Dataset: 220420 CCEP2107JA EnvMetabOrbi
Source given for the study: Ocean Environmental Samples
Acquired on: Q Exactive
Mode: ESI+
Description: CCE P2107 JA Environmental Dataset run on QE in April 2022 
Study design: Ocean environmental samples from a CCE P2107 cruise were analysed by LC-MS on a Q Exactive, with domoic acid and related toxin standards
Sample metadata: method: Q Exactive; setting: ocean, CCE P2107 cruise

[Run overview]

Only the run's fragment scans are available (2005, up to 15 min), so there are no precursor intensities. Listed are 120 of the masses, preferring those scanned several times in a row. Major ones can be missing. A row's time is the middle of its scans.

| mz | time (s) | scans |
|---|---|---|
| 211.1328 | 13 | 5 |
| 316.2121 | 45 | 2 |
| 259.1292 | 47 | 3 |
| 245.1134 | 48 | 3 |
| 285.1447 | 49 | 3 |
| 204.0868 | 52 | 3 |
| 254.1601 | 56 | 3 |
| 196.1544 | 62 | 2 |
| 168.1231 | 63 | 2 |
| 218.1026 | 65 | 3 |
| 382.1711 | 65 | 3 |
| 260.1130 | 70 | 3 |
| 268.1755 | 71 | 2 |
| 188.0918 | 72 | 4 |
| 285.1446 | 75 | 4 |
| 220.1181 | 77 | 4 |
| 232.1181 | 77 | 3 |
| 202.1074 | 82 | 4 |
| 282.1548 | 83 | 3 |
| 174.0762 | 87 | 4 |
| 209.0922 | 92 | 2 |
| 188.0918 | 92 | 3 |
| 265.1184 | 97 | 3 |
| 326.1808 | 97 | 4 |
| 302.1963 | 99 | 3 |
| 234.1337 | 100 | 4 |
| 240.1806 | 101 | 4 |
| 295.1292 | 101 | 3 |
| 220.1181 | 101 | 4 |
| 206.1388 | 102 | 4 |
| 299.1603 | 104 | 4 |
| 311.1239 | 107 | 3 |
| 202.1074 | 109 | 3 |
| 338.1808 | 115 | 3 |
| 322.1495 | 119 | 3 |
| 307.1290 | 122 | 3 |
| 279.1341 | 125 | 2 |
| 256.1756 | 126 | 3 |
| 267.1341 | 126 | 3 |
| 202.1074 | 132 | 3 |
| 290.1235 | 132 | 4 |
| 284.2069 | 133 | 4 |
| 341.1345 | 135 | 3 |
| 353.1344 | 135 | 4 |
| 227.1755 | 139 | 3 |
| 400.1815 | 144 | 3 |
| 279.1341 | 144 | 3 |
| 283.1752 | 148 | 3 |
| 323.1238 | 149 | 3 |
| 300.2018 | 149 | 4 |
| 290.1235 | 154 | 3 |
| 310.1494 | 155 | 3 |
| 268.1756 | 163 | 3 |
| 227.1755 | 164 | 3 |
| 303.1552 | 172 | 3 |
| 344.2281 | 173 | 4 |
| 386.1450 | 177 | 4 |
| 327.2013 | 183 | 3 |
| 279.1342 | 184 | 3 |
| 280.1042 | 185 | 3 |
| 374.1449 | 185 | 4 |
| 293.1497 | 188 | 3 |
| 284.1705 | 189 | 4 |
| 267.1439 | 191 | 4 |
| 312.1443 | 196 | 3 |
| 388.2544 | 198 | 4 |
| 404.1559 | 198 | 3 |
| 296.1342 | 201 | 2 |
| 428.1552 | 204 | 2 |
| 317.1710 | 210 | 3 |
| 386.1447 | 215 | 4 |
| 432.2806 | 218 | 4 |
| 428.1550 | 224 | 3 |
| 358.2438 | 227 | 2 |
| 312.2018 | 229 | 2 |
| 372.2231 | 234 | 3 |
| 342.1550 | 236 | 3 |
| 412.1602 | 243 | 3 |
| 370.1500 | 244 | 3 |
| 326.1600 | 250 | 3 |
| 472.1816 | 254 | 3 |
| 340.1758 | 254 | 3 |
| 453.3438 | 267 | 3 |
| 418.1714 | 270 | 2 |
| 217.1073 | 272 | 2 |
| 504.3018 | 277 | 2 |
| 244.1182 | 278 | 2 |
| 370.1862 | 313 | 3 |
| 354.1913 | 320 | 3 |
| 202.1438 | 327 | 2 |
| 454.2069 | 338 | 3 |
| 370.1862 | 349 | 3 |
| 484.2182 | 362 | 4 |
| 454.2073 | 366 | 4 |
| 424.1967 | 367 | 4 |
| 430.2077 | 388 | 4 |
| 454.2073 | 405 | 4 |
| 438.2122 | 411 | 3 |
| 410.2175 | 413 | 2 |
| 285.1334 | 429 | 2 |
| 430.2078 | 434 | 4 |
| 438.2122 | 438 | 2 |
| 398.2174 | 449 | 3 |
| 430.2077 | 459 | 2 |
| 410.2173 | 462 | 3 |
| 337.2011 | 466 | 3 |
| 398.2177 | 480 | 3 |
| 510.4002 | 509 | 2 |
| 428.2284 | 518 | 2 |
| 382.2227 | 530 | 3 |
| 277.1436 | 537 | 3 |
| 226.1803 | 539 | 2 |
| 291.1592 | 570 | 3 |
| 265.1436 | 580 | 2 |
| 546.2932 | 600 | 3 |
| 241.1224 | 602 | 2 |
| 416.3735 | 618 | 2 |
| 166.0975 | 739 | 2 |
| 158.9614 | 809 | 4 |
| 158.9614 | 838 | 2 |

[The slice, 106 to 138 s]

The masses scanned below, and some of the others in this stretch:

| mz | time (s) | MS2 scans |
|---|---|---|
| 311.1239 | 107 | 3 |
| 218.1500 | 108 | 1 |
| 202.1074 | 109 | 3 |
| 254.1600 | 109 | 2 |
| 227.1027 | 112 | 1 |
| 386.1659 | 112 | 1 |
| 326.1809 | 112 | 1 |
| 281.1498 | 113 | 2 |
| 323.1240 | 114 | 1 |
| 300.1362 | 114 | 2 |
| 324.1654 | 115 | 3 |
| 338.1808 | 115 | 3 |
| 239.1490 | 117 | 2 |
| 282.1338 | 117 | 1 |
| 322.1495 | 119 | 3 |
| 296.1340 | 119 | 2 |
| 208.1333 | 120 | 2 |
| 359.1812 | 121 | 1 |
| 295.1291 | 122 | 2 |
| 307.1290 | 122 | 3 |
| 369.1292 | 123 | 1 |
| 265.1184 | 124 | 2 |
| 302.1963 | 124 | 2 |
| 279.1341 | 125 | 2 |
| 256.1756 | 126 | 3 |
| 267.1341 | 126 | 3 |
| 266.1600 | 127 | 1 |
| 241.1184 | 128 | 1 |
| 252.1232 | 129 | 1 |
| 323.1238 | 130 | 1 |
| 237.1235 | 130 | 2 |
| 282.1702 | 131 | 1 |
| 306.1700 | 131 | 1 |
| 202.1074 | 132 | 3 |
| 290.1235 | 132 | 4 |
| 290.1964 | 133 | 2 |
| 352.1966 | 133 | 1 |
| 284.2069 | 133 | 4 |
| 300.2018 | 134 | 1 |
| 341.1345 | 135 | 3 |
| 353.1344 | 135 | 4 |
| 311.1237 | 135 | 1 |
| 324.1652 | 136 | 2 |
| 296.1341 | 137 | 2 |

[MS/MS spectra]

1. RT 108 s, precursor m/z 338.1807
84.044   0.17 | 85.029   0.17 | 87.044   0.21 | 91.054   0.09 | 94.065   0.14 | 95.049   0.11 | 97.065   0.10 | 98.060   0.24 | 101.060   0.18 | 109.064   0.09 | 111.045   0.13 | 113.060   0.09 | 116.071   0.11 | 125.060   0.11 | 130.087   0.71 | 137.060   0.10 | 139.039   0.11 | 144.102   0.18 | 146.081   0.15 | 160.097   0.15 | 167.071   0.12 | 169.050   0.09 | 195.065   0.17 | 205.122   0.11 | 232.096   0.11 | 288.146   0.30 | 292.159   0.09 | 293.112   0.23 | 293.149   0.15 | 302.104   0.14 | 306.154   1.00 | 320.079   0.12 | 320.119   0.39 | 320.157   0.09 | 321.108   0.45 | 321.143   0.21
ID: Ion C14H28NO8+, likely [M+H]+ of C14H27NO8; structure open. Class: Organooxygen compounds.
Peaks:
m/z 84.044 C4H6NO+
m/z 85.029 C4H5O2+
m/z 87.044 C4H7O2+
m/z 91.054 C7H7+
m/z 94.065 C6H8N+
m/z 95.049 C6H7O+
m/z 97.065 C6H9O+
m/z 98.060 C5H8NO+
m/z 101.060 C5H9O2+
m/z 109.064 C7H9O+
m/z 111.045 C6H7O2+
m/z 113.060 C6H9O2+
m/z 116.071 C5H10NO2+
m/z 125.060 C7H9O2+
m/z 130.087 C6H12NO2+
m/z 137.060 C8H9O2+
m/z 139.039 C7H7O3+
m/z 144.102 C7H14NO2+
m/z 146.081 C6H12NO3+
m/z 160.097 C7H14NO3+
m/z 167.071 C9H11O3+
m/z 169.050 C8H9O4+
m/z 205.122 C13H17O2+
m/z 306.154 C13H24NO7+

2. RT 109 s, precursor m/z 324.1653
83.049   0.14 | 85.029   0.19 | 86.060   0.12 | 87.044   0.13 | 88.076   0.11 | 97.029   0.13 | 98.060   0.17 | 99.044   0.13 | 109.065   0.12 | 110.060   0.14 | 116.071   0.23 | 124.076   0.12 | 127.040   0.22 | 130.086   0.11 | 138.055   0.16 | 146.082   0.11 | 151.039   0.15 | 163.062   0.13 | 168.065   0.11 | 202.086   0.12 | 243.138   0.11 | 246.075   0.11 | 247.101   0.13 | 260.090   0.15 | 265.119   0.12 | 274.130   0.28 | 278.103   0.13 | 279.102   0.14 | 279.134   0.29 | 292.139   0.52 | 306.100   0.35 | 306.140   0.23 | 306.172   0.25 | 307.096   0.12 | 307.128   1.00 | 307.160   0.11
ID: Best ion formula, uncertain: C13H26NO8+. This spectrum alone may not be enough to confirm it.
Peaks:
m/z 83.049 C5H7O+
m/z 85.029 C4H5O2+
m/z 86.060 C4H8NO+
m/z 87.044 C4H7O2+
m/z 88.076 C4H10NO+
m/z 97.029 C5H5O2+
m/z 98.060 C5H8NO+
m/z 99.044 C5H7O2+
m/z 109.065 C7H9O+
m/z 110.060 C6H8NO+
m/z 116.071 C5H10NO2+
m/z 124.076 C7H10NO+
m/z 127.040 C6H7O3+
m/z 130.086 C6H12NO2+
m/z 138.055 C7H8NO2+
m/z 146.082 C6H12NO3+
m/z 151.039 C8H7O3+
m/z 168.065 C8H10NO3+
m/z 260.090 C11H16O7+•
m/z 274.130 C12H20NO6+
m/z 292.139 C12H22NO7+

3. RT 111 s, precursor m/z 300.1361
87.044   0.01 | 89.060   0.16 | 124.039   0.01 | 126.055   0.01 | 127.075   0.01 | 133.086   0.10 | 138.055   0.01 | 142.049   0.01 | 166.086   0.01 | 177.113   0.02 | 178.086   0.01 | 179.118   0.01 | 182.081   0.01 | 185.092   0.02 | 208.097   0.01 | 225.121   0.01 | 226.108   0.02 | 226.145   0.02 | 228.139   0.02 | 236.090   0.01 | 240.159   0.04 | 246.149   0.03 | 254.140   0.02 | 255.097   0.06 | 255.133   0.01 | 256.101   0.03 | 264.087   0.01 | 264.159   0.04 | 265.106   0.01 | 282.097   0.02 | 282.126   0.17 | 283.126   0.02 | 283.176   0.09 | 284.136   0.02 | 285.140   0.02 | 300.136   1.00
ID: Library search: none. Formula candidates: C14H23NO4P+, score 0.77; C15H23ClNO3+, score 0.20. Top candidate: [M+H]+ of C14H22NO4P. Mass differences fit H2O to 282.126. Small ions: 133.086 C6H13O3+, 127.075 C7H11O2+, 126.055 C6H8NO2+, 124.039 C6H6NO2+, 89.060 C4H9O2+, 87.044 C4H7O2+. Often a marker: 133.086 (polyethylene glycol unit), 89.060 (polyethylene glycol unit); isomers are possible.

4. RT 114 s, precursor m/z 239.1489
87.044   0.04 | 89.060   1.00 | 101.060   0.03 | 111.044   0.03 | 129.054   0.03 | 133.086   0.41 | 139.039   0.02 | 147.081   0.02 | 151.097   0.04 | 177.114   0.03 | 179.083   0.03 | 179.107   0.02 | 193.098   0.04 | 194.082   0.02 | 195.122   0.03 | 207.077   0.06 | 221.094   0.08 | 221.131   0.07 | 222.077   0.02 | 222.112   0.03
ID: [M+H]+ of C10H22O6; best candidate, uncertain: pentaethylene glycol, OCCOCCOCCOCCOCCO. Class: Organooxygen compounds.
Peaks:
m/z 89.060 C4H9O2+
m/z 133.086 C6H13O3+
Structure candidates for C10H22O6 [M+H]+, most likely first:
pentaethylene glycol, OCCOCCOCCOCCOCCO: 0.67
other: 0.33

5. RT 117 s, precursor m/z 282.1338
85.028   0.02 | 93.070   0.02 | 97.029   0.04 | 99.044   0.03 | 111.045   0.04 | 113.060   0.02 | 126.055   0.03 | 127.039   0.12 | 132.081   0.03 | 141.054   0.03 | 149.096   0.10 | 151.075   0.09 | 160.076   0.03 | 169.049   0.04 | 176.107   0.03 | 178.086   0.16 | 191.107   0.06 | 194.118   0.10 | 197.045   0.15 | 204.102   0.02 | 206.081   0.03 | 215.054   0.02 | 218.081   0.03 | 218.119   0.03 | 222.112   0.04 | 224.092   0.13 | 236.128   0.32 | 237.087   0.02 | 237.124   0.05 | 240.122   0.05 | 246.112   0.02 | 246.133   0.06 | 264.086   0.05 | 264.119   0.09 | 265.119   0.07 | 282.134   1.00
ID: Tentatively CC(=O)CC(C)NC(Cc1ccc(O)c(O)c1)C(=O)O or a related isomer (C14H19NO5, [M+H]+).
Peaks:
m/z 85.028 C4H5O2+
m/z 93.070 C7H9+
m/z 97.029 C5H5O2+
m/z 99.044 C5H7O2+
m/z 111.045 C6H7O2+
m/z 113.060 C6H9O2+
m/z 126.055 C6H8NO2+
m/z 127.039 C6H7O3+
m/z 132.081 C9H10N+
m/z 141.054 C7H9O3+
m/z 149.096 C10H13O+
m/z 151.075 C9H11O2+
m/z 160.076 C10H10NO+
m/z 169.049 C8H9O4+
m/z 176.107 C11H14NO+
m/z 178.086 C10H12NO2+
m/z 191.107 C12H15O2+
m/z 194.118 C11H16NO2+
m/z 197.045 C9H9O5+
m/z 204.102 C12H14NO2+
m/z 206.081 C11H12NO3+
m/z 218.081 C12H12NO3+
m/z 218.119 C13H16NO2+
m/z 222.112 C12H16NO3+
m/z 224.092 C11H14NO4+
m/z 236.128 C13H18NO3+
m/z 246.112 C14H16NO3+
m/z 282.134 C14H20NO5+ precursor

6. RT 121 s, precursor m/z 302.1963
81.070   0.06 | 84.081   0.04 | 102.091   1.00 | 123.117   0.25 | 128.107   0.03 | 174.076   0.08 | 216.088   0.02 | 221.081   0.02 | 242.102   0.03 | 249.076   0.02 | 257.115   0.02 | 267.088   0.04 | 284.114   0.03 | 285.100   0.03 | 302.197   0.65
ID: [M+H]+ of C15H27NO5; best candidate, uncertain: CC1(C)CC(OC(=O)CCC(=O)O)CC(C)(C)N1CCO.
Peaks:
m/z 81.070 C6H9+
m/z 84.081 C5H10N+
m/z 102.091 C5H12NO+
m/z 123.117 C9H15+
m/z 174.076 C7H12NO4+
m/z 302.197 C15H28NO5+ precursor
Structure candidates for C15H27NO5 [M+H]+, most likely first:
CC1(C)CC(OC(=O)CCC(=O)O)CC(C)(C)N1CCO: 0.62
CC1(C)CC(O)CC(C)(C)N1CCOC(=O)CCC(=O)O: 0.05
CCON1C(C)(C)CC(OC(=O)CCC(=O)O)CC1(C)C: 0.04
CC(O)N1C(C)(C)CC(OC(=O)CCC(=O)O)CC1(C)C: 0.03
other: 0.26

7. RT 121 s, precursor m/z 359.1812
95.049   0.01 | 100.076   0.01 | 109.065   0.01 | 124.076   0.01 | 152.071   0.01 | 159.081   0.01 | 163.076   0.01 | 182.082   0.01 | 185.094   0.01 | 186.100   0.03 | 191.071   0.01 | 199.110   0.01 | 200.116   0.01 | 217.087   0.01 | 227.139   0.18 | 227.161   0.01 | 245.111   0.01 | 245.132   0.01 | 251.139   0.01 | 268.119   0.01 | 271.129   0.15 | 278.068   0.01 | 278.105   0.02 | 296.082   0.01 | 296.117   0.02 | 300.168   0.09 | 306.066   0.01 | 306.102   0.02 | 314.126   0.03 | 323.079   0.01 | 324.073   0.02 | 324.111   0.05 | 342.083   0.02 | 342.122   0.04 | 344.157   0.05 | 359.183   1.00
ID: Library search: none. Formula candidates: C16H27N2O7+, score 0.28. Mass differences fit C5H8O4 to 227.139. Small ions: 152.071 C8H10NO2+, 124.076 C7H10NO+, 109.065 C7H9O+, 100.076 C5H10NO+, 95.049 C6H7O+.

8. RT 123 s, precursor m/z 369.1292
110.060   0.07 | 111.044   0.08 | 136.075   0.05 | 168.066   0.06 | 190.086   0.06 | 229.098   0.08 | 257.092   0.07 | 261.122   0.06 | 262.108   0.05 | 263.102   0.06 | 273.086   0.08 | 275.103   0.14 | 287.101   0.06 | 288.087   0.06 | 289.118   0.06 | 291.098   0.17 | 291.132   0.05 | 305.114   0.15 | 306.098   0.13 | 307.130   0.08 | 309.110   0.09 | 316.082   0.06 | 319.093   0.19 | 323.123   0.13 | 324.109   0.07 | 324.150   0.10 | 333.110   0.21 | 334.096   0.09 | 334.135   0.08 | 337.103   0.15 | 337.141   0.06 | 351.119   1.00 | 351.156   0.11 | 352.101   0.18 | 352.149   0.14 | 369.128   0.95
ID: Ion C16H21N2O8+, likely [M+H]+ of C16H20N2O8; structure open.
Peaks:
m/z 110.060 C6H8NO+
m/z 111.044 C6H7O2+
m/z 136.075 C8H10NO+
m/z 168.066 C8H10NO3+
m/z 190.086 C11H12NO2+
m/z 229.098 C13H13N2O2+
m/z 257.092 C14H13N2O3+
m/z 262.108 C14H16NO4+
m/z 263.102 C13H15N2O4+
m/z 275.103 C14H15N2O4+
m/z 288.087 C15H14NO5+
m/z 289.118 C15H17N2O4+
m/z 291.098 C14H15N2O5+
m/z 305.114 C15H17N2O5+
m/z 306.098 C15H16NO6+
m/z 307.130 C15H19N2O5+
m/z 316.082 C16H14NO6+
m/z 319.093 C15H15N2O6+
m/z 323.123 C15H19N2O6+
m/z 337.103 C15H17N2O7+
m/z 351.119 C16H19N2O7+
m/z 369.128 C16H21N2O8+ precursor

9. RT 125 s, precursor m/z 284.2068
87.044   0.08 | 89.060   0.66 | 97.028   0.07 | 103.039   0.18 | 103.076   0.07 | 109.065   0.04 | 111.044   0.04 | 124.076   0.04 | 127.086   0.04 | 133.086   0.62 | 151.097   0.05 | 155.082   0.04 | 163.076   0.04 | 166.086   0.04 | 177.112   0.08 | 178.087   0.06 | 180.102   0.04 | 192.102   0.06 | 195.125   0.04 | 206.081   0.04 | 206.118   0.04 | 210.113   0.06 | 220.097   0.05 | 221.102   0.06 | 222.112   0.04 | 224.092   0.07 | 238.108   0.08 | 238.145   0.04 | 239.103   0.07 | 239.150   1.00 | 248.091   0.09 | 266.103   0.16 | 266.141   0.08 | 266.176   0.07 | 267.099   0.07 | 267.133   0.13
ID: Ion C12H30NO6+, likely [M+NH4]+ of C12H26O6; structure open. Class: Organooxygen compounds.
Peaks:
m/z 87.044 C4H7O2+
m/z 89.060 C4H9O2+
m/z 97.028 C5H5O2+
m/z 103.039 C4H7O3+
m/z 103.076 C5H11O2+
m/z 133.086 C6H13O3+
m/z 151.097 C6H15O4+
m/z 239.150 C10H23O6+
Structure candidates for C12H26O6 [M+NH4]+, most likely first:
3,6,9,12,15-Pentaoxaheptadecan-1-ol, CCOCCOCCOCCOCCOCCO: 0.41
other: 0.59

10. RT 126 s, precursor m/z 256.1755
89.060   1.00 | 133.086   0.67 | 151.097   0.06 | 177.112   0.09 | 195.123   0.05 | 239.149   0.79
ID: Likely pentaethylene glycol, OCCOCCOCCOCCOCCO (C10H22O6, [M+NH4]+). Class: Organooxygen compounds.
Peaks:
m/z 89.060 C4H9O2+
m/z 133.086 C6H13O3+
m/z 151.097 C6H15O4+
m/z 177.112 C8H17O4+
m/z 195.123 C8H19O5+
m/z 239.149 C10H23O6+
Structure candidates for C10H22O6 [M+NH4]+, most likely first:
pentaethylene glycol, OCCOCCOCCOCCOCCO: 0.76
other: 0.24

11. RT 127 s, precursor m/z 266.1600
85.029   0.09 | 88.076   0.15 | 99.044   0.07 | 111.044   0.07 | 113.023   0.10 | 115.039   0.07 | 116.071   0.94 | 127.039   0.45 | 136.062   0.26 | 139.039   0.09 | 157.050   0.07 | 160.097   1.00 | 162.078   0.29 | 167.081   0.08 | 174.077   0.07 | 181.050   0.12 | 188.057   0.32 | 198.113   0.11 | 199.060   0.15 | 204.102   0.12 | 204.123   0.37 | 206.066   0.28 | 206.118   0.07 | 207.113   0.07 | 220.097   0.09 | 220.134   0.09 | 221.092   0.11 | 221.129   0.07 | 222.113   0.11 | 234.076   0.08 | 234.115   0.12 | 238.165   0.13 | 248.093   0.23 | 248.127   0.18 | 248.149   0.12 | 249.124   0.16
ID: Best ion formula, uncertain: C11H24NO6+.
Peaks:
m/z 85.029 C4H5O2+
m/z 88.076 C4H10NO+
m/z 99.044 C5H7O2+
m/z 111.044 C6H7O2+
m/z 113.023 C5H5O3+
m/z 115.039 C5H7O3+
m/z 116.071 C5H10NO2+
m/z 127.039 C6H7O3+
m/z 139.039 C7H7O3+
m/z 160.097 C7H14NO3+
m/z 198.113 C10H16NO3+
m/z 204.123 C9H18NO4+
m/z 238.165 C10H24NO5+
m/z 248.149 C11H22NO5+

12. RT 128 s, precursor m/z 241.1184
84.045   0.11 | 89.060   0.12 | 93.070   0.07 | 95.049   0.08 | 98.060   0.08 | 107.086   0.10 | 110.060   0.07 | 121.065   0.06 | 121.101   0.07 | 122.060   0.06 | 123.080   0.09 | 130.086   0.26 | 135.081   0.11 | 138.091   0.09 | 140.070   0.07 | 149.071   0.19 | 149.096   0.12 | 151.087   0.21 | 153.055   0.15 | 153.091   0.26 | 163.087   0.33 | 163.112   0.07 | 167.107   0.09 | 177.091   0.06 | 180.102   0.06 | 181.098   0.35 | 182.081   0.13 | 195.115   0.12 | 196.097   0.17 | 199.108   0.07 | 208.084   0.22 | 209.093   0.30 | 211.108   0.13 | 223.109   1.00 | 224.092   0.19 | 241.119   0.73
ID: Ion C11H17N2O4+, likely [M+H]+ of C11H16N2O4; structure open.
Peaks:
m/z 84.045 C4H6NO+
m/z 89.060 C4H9O2+
m/z 93.070 C7H9+
m/z 95.049 C6H7O+
m/z 98.060 C5H8NO+
m/z 107.086 C8H11+
m/z 110.060 C6H8NO+
m/z 121.065 C8H9O+
m/z 121.101 C9H13+
m/z 122.060 C7H8NO+
m/z 123.080 C8H11O+
m/z 130.086 C6H12NO2+
m/z 135.081 C9H11O+
m/z 138.091 C8H12NO+
m/z 140.070 C7H10NO2+
m/z 149.071 C8H9N2O+
m/z 149.096 C10H13O+
m/z 151.087 C8H11N2O+
m/z 153.055 C8H9O3+
m/z 153.091 C9H13O2+
m/z 163.087 C9H11N2O+
m/z 167.107 C10H15O2+
m/z 180.102 C10H14NO2+
m/z 181.098 C9H13N2O2+
m/z 182.081 C9H12NO3+
m/z 196.097 C10H14NO3+
m/z 199.108 C9H15N2O3+
m/z 208.084 C10H12N2O3+•
m/z 209.093 C10H13N2O3+
m/z 211.108 C10H15N2O3+
m/z 223.109 C11H15N2O3+
m/z 224.092 C11H14NO4+
m/z 241.119 C11H17N2O4+ precursor

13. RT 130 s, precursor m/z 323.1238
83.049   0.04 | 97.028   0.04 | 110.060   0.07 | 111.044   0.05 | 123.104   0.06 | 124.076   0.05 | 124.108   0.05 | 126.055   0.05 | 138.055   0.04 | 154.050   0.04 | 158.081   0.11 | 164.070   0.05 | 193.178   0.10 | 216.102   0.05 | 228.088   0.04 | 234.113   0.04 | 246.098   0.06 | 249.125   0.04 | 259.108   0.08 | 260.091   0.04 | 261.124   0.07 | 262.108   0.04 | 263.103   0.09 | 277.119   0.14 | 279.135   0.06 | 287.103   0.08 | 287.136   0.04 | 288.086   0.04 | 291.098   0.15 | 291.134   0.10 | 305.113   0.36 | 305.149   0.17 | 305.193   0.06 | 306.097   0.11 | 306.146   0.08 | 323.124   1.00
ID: Ion C15H19N2O6+, likely [M+H]+ of C15H18N2O6; structure open.
Peaks:
m/z 83.049 C5H7O+
m/z 97.028 C5H5O2+
m/z 110.060 C6H8NO+
m/z 111.044 C6H7O2+
m/z 124.076 C7H10NO+
m/z 126.055 C6H8NO2+
m/z 138.055 C7H8NO2+
m/z 154.050 C7H8NO3+
m/z 158.081 C7H12NO3+
m/z 164.070 C9H10NO2+
m/z 216.102 C13H14NO2+
m/z 228.088 C10H14NO5+
m/z 234.113 C13H16NO3+
m/z 246.098 C10H16NO6+
m/z 259.108 C14H15N2O3+
m/z 260.091 C14H14NO4+
m/z 261.124 C14H17N2O3+
m/z 262.108 C14H16NO4+
m/z 263.103 C13H15N2O4+
m/z 277.119 C14H17N2O4+
m/z 279.135 C14H19N2O4+
m/z 287.103 C15H15N2O4+
m/z 288.086 C15H14NO5+
m/z 291.098 C14H15N2O5+
m/z 305.113 C15H17N2O5+
m/z 306.097 C15H16NO6+
m/z 323.124 C15H19N2O6+ precursor

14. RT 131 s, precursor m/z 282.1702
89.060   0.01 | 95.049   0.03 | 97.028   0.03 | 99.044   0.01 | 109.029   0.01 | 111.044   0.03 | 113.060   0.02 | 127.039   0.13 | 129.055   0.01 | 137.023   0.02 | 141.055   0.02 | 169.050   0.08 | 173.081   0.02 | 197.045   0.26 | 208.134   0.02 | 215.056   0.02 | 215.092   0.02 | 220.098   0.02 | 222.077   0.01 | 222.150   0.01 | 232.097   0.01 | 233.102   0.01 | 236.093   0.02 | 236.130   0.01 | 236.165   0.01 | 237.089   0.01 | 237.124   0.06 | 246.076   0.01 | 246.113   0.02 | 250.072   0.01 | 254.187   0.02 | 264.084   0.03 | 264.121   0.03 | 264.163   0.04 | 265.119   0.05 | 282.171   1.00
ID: Ion formula C15H24NO4+; adduct and structure open.

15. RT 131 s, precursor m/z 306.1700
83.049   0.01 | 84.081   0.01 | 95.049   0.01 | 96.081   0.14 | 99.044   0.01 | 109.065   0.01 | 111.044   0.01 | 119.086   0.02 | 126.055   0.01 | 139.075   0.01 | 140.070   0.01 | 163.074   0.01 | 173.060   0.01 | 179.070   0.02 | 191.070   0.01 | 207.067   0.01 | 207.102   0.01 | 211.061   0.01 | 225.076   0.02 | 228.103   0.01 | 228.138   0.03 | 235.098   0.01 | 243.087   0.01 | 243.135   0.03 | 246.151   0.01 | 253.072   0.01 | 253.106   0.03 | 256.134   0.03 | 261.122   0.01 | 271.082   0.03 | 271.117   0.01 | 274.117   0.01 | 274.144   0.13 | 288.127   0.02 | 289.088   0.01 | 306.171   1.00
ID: Tentatively COC1CC=C2CCN3CCCC4(O)COC(=O)C=C4C23C1 or a related isomer (C17H23NO4, [M+H]+).
Peaks:
m/z 83.049 C5H7O+
m/z 84.081 C5H10N+
m/z 95.049 C6H7O+
m/z 96.081 C6H10N+
m/z 99.044 C5H7O2+
m/z 109.065 C7H9O+
m/z 111.044 C6H7O2+
m/z 119.086 C9H11+
m/z 126.055 C6H8NO2+
m/z 139.075 C8H11O2+
m/z 140.070 C7H10NO2+
m/z 173.060 C11H9O2+
m/z 179.070 C10H11O3+
m/z 191.070 C11H11O3+
m/z 207.102 C12H15O3+
m/z 228.138 C15H18NO+
m/z 256.134 C16H18NO2+
m/z 274.144 C16H20NO3+
m/z 306.171 C17H24NO4+ precursor
Structure candidates for C17H23NO4 [M+H]+, most likely first:
COC1CC=C2CCN3CCCC4(O)COC(=O)C=C4C23C1: 0.19
other: 0.81

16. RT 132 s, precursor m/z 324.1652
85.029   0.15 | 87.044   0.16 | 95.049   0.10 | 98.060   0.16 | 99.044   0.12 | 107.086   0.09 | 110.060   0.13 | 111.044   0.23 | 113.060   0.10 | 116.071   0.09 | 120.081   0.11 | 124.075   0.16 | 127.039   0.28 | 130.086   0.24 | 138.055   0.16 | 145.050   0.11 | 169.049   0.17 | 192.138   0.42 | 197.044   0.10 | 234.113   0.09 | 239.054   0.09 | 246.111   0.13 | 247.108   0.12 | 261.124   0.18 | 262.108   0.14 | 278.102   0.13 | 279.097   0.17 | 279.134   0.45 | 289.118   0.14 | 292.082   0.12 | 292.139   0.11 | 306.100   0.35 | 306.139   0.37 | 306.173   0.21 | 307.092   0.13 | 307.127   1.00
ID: Best ion formula, uncertain: C13H26NO8+. This spectrum alone may not be enough to confirm it.

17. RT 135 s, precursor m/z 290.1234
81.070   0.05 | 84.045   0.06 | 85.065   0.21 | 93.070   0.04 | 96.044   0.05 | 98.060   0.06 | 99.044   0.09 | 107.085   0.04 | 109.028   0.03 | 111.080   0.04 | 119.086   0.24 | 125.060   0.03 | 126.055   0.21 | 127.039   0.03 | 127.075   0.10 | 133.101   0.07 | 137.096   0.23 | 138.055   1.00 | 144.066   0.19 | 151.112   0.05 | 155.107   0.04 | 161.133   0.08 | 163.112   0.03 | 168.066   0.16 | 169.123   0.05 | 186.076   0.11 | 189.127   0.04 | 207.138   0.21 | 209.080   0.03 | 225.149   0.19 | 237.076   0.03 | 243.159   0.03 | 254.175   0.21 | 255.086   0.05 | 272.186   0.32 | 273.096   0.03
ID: Ion C12H20NO7+, likely [M+H]+ of C12H19NO7; structure open.
Peaks:
m/z 81.070 C6H9+
m/z 84.045 C4H6NO+
m/z 85.065 C5H9O+
m/z 96.044 C5H6NO+
m/z 98.060 C5H8NO+
m/z 99.044 C5H7O2+
m/z 111.080 C7H11O+
m/z 119.086 C9H11+
m/z 126.055 C6H8NO2+
m/z 127.075 C7H11O2+
m/z 133.101 C10H13+
m/z 137.096 C9H13O+
m/z 138.055 C7H8NO2+
m/z 144.066 C6H10NO3+
m/z 151.112 C10H15O+
m/z 168.066 C8H10NO3+
m/z 169.123 C10H17O2+
m/z 186.076 C8H12NO4+
m/z 255.086 C12H15O6+

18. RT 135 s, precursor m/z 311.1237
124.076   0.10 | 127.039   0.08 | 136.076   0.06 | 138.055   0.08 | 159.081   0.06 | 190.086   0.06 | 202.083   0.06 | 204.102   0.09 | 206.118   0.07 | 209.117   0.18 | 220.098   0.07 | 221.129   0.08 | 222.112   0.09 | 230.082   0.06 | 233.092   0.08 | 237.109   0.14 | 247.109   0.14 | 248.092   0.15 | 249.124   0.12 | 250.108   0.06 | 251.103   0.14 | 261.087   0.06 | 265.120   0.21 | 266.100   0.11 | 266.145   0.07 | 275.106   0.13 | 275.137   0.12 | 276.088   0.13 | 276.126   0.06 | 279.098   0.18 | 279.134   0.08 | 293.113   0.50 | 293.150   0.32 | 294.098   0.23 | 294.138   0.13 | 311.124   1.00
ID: Ion C14H19N2O6+, likely [M+H]+ of C14H18N2O6; structure open.
Peaks:
m/z 124.076 C7H10NO+
m/z 127.039 C6H7O3+
m/z 136.076 C8H10NO+
m/z 138.055 C7H8NO2+
m/z 159.081 C11H11O+
m/z 190.086 C11H12NO2+
m/z 204.102 C12H14NO2+
m/z 206.118 C12H16NO2+
m/z 209.117 C12H17O3+
m/z 220.098 C12H14NO3+
m/z 221.129 C12H17N2O2+
m/z 230.082 C13H12NO3+
m/z 233.092 C12H13N2O3+
m/z 248.092 C13H14NO4+
m/z 249.124 C13H17N2O3+
m/z 250.108 C13H16NO4+
m/z 251.103 C12H15N2O4+
m/z 261.087 C13H13N2O4+
m/z 265.120 C13H17N2O4+
m/z 276.088 C14H14NO5+
m/z 279.098 C13H15N2O5+
m/z 293.113 C14H17N2O5+
m/z 294.098 C14H16NO6+
m/z 311.124 C14H19N2O6+ precursor

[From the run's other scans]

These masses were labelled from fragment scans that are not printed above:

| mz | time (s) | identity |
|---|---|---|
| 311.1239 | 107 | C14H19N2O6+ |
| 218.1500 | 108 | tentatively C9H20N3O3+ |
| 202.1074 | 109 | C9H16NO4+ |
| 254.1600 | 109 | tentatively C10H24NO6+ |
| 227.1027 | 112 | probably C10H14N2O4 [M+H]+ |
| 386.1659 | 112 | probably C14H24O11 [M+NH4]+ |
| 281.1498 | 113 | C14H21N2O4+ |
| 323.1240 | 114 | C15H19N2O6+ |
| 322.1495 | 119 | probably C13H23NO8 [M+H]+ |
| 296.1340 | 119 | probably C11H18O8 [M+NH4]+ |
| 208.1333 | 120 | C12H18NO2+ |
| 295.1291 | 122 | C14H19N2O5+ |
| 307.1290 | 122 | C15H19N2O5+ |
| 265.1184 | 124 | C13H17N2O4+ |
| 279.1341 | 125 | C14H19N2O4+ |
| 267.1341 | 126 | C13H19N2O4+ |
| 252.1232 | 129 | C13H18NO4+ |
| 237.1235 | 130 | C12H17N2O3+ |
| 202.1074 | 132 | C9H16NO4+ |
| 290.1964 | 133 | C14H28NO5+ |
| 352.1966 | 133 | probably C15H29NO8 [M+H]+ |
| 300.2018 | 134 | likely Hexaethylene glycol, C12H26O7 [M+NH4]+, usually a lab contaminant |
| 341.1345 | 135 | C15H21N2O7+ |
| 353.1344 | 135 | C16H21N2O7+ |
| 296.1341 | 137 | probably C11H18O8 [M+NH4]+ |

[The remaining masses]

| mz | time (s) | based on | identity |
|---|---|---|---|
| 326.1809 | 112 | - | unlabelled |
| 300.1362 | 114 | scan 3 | unlabelled |
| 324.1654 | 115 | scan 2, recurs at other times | tentatively C13H26NO8+ (perhaps background, or a peak's tail) |
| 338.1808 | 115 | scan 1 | probably C14H27NO8 [M+H]+ |
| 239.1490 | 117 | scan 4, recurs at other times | tentatively pentaethylene glycol, C10H22O6 [M+H]+, usually a lab contaminant (perhaps background, or a peak's tail) |
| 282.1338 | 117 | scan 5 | tentatively CC(=O)CC(C)NC(Cc1ccc(O)c(O)c1)C(=O)O or an isomer, C14H19NO5 [M+H]+ |
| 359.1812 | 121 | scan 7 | unlabelled |
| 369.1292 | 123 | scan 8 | probably C16H20N2O8 [M+H]+ |
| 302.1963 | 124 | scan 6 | tentatively CC1(C)CC(OC(=O)CCC(=O)O)CC(C)(C)N1CCO, C15H27NO5 [M+H]+, usually a lab contaminant |
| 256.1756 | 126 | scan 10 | likely pentaethylene glycol, C10H22O6 [M+NH4]+, usually a lab contaminant |
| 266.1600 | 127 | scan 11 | tentatively C11H24NO6+ |
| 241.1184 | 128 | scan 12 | probably C11H16N2O4 [M+H]+ |
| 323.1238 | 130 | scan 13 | probably C15H18N2O6 [M+H]+ |
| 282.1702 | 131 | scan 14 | probably C15H24NO4+ |
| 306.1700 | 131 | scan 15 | tentatively COC1CC=C2CCN3CCCC4(O)COC(=O)C=C4C23C1 or an isomer, C17H23NO4 [M+H]+ |
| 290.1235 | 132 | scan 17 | probably C12H19NO7 [M+H]+ |
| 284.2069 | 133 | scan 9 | probably C12H26O6 [M+NH4]+ |
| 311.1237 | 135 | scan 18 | probably C14H18N2O6 [M+H]+ |
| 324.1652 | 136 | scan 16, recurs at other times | tentatively C13H26NO8+ (perhaps background, or a peak's tail) |